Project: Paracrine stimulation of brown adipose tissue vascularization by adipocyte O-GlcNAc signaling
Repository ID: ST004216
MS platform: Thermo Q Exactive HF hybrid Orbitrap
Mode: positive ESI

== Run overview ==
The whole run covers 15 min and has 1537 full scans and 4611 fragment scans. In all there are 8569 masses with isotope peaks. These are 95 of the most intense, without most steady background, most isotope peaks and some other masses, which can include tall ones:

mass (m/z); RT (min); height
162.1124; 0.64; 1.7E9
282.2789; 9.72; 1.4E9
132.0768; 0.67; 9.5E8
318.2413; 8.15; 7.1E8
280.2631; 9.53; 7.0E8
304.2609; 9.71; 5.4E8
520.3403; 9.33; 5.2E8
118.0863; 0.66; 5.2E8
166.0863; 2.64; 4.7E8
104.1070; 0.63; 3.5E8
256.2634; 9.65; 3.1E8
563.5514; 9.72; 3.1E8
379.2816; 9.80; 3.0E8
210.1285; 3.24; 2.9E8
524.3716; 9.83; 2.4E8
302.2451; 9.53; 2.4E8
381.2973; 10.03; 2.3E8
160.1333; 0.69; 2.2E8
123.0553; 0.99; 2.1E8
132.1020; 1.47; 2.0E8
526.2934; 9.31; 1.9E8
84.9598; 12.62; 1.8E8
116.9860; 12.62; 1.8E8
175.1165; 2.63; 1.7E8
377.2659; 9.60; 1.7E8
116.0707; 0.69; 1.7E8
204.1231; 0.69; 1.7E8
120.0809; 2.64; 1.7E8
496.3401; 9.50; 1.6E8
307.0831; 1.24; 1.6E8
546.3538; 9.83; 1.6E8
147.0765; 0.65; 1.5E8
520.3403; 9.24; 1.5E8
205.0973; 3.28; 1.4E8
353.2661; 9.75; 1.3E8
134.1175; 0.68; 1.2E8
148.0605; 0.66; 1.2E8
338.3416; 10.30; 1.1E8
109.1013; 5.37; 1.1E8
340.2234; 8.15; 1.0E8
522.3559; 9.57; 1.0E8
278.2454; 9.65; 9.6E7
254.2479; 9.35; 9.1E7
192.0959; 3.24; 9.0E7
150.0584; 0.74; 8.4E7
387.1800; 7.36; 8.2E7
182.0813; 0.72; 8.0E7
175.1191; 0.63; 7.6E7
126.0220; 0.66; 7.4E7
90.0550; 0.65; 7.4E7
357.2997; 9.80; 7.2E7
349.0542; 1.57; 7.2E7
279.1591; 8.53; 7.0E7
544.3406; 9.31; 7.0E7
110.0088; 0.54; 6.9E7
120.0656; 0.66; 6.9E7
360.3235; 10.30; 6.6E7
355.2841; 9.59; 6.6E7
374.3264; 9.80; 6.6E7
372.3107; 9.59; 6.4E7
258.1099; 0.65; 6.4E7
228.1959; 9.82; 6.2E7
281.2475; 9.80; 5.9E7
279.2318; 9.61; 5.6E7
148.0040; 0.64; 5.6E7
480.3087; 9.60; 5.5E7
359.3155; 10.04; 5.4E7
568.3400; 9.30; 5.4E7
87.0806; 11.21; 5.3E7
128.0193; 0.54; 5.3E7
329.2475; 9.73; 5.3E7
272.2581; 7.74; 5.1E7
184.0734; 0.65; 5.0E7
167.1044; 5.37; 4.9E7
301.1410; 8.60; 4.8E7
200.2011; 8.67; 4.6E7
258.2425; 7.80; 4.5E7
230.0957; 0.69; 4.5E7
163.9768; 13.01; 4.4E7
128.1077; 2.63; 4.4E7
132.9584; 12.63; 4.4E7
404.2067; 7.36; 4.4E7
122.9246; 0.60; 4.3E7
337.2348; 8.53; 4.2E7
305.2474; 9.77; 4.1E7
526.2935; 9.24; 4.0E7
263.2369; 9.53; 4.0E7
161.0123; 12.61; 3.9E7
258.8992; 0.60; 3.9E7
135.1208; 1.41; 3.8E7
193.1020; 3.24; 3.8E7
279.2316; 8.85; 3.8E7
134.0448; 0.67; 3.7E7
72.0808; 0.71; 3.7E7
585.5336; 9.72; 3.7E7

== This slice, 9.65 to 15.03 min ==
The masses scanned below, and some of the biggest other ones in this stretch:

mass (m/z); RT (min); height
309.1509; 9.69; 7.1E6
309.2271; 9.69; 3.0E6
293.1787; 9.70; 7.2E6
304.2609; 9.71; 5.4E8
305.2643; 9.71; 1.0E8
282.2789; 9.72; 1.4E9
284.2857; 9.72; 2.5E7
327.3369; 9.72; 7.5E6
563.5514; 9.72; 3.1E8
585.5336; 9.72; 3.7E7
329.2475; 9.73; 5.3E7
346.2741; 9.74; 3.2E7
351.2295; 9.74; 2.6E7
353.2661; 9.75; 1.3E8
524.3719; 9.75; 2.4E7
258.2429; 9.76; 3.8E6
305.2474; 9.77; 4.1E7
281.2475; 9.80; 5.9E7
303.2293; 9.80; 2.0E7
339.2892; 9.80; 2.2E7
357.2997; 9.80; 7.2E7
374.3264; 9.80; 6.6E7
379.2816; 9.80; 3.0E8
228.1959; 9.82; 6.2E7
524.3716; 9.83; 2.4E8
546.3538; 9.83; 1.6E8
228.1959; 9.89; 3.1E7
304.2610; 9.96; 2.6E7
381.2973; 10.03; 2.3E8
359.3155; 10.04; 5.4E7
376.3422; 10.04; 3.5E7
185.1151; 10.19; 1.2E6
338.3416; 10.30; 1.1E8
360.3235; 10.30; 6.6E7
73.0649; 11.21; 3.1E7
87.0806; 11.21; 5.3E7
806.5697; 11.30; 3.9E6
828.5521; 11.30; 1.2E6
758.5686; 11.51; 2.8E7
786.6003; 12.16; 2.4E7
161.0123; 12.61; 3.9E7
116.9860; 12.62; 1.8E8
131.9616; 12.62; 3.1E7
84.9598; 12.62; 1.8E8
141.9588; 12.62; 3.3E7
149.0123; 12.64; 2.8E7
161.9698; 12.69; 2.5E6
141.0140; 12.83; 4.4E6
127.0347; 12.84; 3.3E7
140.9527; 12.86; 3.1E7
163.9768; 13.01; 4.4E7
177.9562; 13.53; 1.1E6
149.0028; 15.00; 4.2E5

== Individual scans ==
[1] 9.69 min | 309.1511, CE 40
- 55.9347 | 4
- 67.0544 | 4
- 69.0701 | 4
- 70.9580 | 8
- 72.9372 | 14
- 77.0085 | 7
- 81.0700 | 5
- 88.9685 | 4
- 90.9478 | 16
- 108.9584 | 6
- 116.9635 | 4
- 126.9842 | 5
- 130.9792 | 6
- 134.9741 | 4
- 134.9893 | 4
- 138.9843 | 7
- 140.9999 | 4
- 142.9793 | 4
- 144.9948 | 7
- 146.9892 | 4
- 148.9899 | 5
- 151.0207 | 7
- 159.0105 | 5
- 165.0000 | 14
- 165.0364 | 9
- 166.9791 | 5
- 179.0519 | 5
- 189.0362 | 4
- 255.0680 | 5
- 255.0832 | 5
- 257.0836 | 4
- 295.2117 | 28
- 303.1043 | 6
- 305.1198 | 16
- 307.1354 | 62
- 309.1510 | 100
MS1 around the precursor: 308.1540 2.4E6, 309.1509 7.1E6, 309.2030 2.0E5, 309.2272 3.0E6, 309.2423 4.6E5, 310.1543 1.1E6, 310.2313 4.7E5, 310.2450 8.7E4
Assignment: Unassigned.

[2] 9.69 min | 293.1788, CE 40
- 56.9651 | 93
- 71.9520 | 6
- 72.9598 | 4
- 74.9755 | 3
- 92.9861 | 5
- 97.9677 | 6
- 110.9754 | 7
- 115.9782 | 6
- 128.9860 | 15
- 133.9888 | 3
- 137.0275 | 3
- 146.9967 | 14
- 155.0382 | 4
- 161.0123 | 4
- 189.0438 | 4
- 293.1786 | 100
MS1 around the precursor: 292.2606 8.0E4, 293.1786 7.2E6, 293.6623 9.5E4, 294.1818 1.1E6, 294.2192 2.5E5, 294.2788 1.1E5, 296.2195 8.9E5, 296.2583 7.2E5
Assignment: Probably not a sample metabolite as such: calcium adduct ion, CaC16H29O2+. (p = 0.84)

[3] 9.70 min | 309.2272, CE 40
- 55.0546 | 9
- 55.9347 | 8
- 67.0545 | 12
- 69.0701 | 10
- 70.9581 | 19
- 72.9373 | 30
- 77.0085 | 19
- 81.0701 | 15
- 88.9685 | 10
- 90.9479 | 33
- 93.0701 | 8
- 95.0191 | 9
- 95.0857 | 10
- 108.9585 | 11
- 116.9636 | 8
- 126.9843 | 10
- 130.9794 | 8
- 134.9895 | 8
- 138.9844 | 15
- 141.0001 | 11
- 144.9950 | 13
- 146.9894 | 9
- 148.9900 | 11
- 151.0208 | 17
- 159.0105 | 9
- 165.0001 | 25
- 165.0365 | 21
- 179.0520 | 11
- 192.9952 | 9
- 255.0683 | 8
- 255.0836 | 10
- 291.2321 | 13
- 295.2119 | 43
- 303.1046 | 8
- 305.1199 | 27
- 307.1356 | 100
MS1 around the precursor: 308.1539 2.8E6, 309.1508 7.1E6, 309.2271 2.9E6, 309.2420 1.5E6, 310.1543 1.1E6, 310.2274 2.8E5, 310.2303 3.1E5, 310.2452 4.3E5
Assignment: Best ion formula, uncertain: C15H33O6+. This spectrum alone may not be enough to confirm it. Much of the strong signal is not assigned to this ion. The spectrum may be mixed.

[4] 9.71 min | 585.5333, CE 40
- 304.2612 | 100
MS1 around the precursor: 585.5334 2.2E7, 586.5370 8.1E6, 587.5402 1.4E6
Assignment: The ion is C36H70N2NaO2+. This ion alone may not settle the call. (p = 0.98).
Peaks: 304.2612 C18H35NNaO+

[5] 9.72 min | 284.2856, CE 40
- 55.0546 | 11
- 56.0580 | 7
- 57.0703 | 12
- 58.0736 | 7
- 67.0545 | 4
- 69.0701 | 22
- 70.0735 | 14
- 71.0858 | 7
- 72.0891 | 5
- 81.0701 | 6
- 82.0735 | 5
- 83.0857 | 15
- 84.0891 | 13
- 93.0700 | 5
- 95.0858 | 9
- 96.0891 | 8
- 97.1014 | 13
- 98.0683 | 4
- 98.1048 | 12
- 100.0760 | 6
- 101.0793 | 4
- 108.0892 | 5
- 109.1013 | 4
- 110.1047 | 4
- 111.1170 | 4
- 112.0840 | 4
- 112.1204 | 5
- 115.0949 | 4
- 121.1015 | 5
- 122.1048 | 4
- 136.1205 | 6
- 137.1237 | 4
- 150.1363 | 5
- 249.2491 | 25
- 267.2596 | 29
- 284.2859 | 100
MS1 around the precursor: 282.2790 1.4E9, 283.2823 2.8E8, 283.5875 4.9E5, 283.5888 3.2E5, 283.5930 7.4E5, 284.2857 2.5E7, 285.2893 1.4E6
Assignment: Neutral losses: NH3 to 267.2596, H2O + NH3 to 249.2491.

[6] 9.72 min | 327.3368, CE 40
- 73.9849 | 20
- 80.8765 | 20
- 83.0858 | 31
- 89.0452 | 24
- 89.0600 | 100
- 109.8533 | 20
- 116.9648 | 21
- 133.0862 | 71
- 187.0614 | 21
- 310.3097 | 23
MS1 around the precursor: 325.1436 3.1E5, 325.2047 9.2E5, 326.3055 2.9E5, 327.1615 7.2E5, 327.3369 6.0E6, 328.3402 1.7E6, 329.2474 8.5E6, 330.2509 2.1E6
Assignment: Neutral losses: NH3 to 310.3097.

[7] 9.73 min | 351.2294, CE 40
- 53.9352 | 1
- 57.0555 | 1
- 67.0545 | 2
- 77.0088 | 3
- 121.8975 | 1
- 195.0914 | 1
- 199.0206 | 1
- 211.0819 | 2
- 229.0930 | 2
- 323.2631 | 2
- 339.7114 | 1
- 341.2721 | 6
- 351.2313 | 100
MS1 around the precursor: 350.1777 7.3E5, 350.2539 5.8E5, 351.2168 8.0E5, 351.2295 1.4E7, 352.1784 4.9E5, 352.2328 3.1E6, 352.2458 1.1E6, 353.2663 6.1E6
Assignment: The ion is C22H32NaO2+. This ion alone may not settle the call.

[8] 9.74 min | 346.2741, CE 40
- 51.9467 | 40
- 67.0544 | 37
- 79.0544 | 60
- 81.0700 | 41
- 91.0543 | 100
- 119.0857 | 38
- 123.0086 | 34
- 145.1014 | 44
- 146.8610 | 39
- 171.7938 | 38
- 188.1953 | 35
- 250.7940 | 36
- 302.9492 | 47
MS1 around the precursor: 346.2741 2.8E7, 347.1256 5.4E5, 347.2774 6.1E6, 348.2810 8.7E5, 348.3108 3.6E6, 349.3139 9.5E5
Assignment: Elutes with scan 7, and the two masses fit one molecule, C22H32O2, as [M+Na]+ there and [M+NH4]+ here. So this ion is probably C22H36NO2+.
Peaks: 67.0544 C5H7+ | 79.0544 C6H7+ | 81.0700 C6H9+ | 91.0543 C7H7+ | 119.0857 C9H11+ | 145.1014 C11H13+

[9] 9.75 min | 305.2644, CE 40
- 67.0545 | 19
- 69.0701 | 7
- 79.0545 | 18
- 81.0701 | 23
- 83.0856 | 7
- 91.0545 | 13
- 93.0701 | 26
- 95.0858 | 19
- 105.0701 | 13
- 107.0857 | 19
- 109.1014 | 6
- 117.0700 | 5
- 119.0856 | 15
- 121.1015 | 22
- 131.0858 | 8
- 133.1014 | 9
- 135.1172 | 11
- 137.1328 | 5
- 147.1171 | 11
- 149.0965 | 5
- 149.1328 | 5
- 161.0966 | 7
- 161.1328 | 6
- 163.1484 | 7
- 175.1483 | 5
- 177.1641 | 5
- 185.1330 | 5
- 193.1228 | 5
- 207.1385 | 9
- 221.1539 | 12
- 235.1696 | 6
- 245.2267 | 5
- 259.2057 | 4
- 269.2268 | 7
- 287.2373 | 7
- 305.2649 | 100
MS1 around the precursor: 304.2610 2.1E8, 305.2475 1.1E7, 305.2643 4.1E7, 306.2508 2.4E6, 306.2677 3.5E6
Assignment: Not annotated.

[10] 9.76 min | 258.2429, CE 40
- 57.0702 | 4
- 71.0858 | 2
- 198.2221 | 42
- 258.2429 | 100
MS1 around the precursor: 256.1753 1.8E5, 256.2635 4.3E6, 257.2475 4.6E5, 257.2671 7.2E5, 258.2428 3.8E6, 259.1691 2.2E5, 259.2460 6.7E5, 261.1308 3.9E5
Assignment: [M+H]+ of C15H31NO2; a weak lead is 3-(dodecylamino)propanoic acid, CCCCCCCCCCCCNCCC(=O)O or something close to it. (p = 0.52). Likely class: Carboxylic acids and derivatives.
Peaks: 57.0702 C4H9+ | 71.0858 C5H11+ | 198.2221 C13H28N+ loss of C2H4O2 | 258.2429 precursor

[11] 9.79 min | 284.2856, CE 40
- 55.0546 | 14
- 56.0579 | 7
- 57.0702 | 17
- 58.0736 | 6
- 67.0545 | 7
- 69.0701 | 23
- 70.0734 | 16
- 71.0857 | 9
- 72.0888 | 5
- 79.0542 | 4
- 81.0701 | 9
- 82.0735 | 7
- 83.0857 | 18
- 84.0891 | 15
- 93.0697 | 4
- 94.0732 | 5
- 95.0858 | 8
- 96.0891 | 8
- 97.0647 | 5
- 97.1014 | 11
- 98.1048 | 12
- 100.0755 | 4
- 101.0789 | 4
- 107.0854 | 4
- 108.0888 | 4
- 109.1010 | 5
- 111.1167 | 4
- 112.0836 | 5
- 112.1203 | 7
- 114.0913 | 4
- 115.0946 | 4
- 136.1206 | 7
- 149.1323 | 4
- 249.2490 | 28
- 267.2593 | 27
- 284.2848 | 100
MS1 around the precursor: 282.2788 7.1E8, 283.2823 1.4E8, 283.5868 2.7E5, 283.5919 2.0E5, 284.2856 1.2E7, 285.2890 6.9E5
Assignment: Neutral losses: NH3 to 267.2593, H2O + NH3 to 249.2490.

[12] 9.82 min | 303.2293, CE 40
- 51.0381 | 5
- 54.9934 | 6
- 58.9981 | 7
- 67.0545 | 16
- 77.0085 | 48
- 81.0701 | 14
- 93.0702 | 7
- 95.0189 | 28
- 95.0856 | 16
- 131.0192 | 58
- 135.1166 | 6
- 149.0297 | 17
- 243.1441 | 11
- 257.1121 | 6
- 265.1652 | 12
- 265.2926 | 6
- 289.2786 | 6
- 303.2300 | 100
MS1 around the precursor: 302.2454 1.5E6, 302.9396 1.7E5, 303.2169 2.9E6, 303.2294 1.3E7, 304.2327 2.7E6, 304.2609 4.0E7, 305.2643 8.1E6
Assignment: The ion is C18H32NaO2+. This ion alone may not settle the call.

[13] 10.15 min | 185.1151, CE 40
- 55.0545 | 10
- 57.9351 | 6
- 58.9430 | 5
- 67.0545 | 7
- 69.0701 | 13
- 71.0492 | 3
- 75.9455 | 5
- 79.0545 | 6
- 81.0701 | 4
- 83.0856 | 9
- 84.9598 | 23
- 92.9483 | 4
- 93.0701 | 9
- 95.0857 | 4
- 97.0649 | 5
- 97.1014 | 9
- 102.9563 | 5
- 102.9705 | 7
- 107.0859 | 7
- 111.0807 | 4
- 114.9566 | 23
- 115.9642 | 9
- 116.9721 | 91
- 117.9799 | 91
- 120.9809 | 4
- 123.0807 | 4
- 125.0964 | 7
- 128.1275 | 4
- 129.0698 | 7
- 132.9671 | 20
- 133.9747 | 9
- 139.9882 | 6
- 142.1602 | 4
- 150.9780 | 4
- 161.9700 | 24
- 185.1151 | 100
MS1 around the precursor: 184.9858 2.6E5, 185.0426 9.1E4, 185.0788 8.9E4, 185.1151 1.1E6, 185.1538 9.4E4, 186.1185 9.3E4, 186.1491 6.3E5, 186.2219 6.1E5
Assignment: Not annotated.

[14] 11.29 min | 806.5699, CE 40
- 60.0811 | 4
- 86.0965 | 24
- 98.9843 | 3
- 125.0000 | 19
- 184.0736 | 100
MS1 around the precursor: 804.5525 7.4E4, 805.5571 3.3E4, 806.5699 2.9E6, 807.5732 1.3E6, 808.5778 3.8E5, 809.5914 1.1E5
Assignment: Level 3: PC 38:6 | C46H80NO8P | [M+H]+.
Peaks: 86.0965 C5H12N+ | 125.0000 C2H6O4P+ | 184.0736 C5H15NO4P+

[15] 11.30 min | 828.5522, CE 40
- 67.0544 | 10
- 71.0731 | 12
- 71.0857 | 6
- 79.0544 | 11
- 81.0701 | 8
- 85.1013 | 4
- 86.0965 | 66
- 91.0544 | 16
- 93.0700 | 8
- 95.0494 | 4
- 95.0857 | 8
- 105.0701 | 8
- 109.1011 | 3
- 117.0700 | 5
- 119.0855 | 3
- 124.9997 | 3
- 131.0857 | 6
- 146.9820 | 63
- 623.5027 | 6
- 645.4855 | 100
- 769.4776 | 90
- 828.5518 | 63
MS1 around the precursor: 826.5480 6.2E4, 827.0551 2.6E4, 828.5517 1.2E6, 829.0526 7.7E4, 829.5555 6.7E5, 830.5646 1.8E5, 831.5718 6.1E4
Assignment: Appears at about the same time as scan 14, and together they fit one molecule, C46H80NO8P, as [M+H]+ there and [M+Na]+ here. That would make the ion C46H80NNaO8P+.
Peaks: 67.0544 C5H7+ | 71.0857 C5H11+ | 79.0544 C6H7+ | 81.0701 C6H9+ | 86.0965 C5H12N+ | 91.0544 C7H7+ | 93.0700 C7H9+ | 95.0494 C6H7O+ | 95.0857 C7H11+ | 105.0701 C8H9+ | 117.0700 C9H9+ | 131.0857 C10H11+ | 146.9820 C2H5NaO4P+ | 769.4776 C43H71NaO8P+ loss of C3H9N | 828.5518 precursor

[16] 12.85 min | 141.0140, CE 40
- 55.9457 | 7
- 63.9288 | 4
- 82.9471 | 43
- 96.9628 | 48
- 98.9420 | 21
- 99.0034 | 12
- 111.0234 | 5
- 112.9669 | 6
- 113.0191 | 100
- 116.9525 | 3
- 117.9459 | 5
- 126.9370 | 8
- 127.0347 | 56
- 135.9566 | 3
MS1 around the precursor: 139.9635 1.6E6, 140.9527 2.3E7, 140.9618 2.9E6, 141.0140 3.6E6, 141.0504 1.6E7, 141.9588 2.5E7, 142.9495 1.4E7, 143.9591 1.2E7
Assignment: Neutral losses: CO to 113.0191. The spectrum may be mixed.

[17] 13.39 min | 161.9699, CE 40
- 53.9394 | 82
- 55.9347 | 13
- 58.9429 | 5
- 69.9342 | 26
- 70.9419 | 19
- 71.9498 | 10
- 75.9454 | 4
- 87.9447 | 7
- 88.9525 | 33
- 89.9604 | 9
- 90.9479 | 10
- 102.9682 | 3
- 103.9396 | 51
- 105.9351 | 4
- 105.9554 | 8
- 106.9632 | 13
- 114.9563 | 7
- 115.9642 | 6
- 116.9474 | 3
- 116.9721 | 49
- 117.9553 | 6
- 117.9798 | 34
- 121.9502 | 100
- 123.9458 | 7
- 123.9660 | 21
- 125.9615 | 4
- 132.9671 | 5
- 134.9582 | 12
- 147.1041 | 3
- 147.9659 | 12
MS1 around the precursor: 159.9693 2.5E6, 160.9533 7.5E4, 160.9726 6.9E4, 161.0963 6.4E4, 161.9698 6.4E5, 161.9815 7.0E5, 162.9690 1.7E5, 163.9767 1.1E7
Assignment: Likely inorganic or metal-containing ion. (p = 0.80) The spectrum may be mixed.

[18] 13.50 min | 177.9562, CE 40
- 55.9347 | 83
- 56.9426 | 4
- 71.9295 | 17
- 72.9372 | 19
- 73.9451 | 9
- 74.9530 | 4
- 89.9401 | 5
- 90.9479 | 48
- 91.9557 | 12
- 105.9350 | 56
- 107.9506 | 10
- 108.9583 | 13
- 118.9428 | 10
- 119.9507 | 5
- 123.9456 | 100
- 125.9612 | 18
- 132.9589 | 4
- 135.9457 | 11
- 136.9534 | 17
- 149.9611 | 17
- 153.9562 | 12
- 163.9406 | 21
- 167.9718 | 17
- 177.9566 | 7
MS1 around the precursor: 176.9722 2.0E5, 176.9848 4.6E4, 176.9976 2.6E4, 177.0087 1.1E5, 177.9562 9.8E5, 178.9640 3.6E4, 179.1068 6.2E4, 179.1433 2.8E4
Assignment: Likely inorganic or metal-containing ion. (p = 0.80)

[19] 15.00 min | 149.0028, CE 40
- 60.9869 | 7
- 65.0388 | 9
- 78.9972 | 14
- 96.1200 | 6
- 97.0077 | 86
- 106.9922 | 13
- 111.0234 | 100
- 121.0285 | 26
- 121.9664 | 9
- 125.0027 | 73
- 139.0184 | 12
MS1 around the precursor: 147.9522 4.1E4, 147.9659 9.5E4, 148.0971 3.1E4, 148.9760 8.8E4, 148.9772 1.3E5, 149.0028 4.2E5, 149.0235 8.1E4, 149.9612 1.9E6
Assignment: Neutral losses: C2H2O to 106.9922.

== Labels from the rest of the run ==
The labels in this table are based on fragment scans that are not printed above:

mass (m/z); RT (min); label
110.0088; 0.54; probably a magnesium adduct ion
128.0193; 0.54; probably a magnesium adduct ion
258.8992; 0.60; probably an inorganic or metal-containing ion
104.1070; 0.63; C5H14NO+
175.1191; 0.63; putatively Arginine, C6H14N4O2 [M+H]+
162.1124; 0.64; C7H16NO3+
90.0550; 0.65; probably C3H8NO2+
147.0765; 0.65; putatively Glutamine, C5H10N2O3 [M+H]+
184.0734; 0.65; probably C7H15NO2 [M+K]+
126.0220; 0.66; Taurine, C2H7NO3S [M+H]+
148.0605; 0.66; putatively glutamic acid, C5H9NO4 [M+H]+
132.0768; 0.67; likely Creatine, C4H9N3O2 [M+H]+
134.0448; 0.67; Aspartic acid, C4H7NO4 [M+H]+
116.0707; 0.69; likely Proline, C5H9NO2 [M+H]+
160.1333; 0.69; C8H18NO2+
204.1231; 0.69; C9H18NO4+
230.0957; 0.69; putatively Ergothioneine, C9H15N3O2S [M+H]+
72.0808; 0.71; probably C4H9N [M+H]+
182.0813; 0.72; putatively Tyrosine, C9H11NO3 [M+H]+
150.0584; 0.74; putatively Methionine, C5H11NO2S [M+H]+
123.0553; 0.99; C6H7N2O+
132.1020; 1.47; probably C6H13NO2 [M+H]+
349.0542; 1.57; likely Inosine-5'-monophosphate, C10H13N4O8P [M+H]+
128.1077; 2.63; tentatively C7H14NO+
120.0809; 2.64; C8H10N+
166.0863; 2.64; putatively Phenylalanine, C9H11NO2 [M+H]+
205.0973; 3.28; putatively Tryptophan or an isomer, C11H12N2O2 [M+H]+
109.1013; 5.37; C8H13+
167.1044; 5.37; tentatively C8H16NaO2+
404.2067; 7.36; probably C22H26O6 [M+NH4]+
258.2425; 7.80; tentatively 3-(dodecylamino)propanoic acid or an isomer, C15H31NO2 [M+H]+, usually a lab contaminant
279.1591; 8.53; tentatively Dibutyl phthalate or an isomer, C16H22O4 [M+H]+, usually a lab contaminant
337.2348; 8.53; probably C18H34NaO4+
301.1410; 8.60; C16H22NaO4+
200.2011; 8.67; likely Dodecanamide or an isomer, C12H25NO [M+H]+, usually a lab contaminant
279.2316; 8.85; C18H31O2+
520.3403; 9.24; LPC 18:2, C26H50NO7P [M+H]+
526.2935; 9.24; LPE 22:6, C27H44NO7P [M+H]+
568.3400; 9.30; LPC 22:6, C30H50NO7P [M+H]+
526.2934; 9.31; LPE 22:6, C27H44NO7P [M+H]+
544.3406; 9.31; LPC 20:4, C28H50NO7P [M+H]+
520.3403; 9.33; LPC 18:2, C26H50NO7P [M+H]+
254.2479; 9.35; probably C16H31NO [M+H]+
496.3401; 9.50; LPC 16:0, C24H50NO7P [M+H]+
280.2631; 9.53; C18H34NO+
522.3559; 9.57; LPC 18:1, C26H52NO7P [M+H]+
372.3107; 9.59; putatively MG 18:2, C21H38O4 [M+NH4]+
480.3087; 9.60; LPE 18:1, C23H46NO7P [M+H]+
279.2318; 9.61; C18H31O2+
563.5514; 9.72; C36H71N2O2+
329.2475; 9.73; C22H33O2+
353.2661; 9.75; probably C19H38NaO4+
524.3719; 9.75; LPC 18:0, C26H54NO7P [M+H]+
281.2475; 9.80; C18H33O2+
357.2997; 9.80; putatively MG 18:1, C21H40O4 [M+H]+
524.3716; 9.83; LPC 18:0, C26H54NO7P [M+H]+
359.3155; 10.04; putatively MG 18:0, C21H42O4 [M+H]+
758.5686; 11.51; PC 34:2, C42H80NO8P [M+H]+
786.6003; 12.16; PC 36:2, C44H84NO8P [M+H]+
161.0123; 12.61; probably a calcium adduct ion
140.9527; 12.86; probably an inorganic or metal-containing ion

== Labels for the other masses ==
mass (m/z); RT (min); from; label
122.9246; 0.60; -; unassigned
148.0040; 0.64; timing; probably [M+Na]+ of the molecule that gives 126.0220 (Taurine)
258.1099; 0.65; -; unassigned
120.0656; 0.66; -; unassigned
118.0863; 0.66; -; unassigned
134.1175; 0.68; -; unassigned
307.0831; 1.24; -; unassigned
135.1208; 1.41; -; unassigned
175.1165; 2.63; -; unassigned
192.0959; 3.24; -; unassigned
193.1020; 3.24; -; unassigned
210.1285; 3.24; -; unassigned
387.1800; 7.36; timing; probably [M+H]+ of the molecule that gives 404.2067 (C22H26O6)
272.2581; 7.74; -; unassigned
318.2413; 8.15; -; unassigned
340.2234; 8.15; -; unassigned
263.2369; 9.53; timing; probably [M+H-NH3]+ of the molecule that gives 280.2631 (C18H33NO)
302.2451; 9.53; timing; probably [M+Na]+ of the molecule that gives 280.2631 (C18H33NO)
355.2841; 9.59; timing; probably [M+H]+ of the molecule that gives 372.3107 (putatively MG 18:2)
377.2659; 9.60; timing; probably [M+Na]+ of the molecule that gives 372.3107 (putatively MG 18:2)
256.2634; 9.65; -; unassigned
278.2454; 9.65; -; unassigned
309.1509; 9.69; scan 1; unassigned
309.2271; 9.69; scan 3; tentatively C15H33O6+ (the spectrum may be mixed)
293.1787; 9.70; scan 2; probably a calcium adduct ion
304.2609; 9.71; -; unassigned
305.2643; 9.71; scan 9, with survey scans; probably an isotope peak of 304.2609
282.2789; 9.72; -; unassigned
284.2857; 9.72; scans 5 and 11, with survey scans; probably an isotope peak of 282.2789
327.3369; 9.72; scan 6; unassigned
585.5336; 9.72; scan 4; probably C36H70N2NaO2+
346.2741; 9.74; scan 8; tentatively C22H36NO2+
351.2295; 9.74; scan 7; probably C22H32NaO2+
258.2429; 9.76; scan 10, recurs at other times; tentatively 3-(dodecylamino)propanoic acid or an isomer, C15H31NO2 [M+H]+, usually a lab contaminant (perhaps background, or a peak's tail)
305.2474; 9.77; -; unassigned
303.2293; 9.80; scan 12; probably C18H32NaO2+
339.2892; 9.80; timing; probably [M+H-H2O]+ of the molecule that gives 357.2997 (putatively MG 18:1)
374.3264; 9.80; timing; probably [M+NH4]+ of the molecule that gives 357.2997 (putatively MG 18:1)
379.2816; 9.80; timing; probably [M+Na]+ of the molecule that gives 357.2997 (putatively MG 18:1)
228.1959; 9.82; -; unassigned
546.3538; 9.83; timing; probably [M+Na]+ of the molecule that gives 524.3716 (LPC 18:0)
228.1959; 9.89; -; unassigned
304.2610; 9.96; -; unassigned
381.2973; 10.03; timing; probably [M+Na]+ of the molecule that gives 359.3155 (putatively MG 18:0)
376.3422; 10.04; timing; probably [M+NH4]+ of the molecule that gives 359.3155 (putatively MG 18:0)
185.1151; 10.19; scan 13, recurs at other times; unassigned (perhaps background, or a peak's tail)
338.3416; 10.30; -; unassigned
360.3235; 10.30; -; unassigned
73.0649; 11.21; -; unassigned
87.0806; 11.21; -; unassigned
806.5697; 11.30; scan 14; PC 38:6, C46H80NO8P [M+H]+
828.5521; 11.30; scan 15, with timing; probably [M+Na]+ of the molecule that gives 806.5697 (PC 38:6)
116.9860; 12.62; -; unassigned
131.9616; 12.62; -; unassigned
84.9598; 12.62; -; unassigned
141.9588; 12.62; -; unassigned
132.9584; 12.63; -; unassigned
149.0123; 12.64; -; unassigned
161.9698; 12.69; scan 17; probably an inorganic or metal-containing ion
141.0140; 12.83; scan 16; unassigned
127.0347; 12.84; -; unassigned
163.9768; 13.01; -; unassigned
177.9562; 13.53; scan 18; probably an inorganic or metal-containing ion
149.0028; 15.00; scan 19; unassigned

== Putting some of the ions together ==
- At 0.66 min, 2 masses probably come from one molecule, Taurine (C2H7NO3S): 126.0220 [M+H]+ and 148.0040 [M+Na]+.
- At 7.36 min, 2 masses probably come from one molecule, C22H26O6: 404.2067 [M+NH4]+ and 387.1800 [M+H]+.
- At 9.53 min, 3 masses probably come from one molecule, C18H33NO: 280.2631 [M+H]+, 302.2451 [M+Na]+ and 263.2369 [M+H-NH3]+.
- At 9.59 min, 3 masses probably come from one molecule, putatively MG 18:2 (C21H38O4): 372.3107 [M+NH4]+, 355.2841 [M+H]+ and 377.2659 [M+Na]+.
- At 9.80 min, 4 masses probably come from one molecule, putatively MG 18:1 (C21H40O4): 357.2997 [M+H]+, 379.2816 [M+Na]+, 374.3264 [M+NH4]+ and 339.2892 [M+H-H2O]+.
- At 9.83 min, 2 masses probably come from one molecule, LPC 18:0 (C26H54NO7P): 524.3716 [M+H]+ and 546.3538 [M+Na]+.
- At 10.04 min, 3 masses probably come from one molecule, putatively MG 18:0 (C21H42O4): 359.3155 [M+H]+, 381.2973 [M+Na]+ and 376.3422 [M+NH4]+.
- At 11.30 min, 2 masses probably come from one molecule, PC 38:6 (C46H80NO8P): 806.5697 [M+H]+ and 828.5521 [M+Na]+.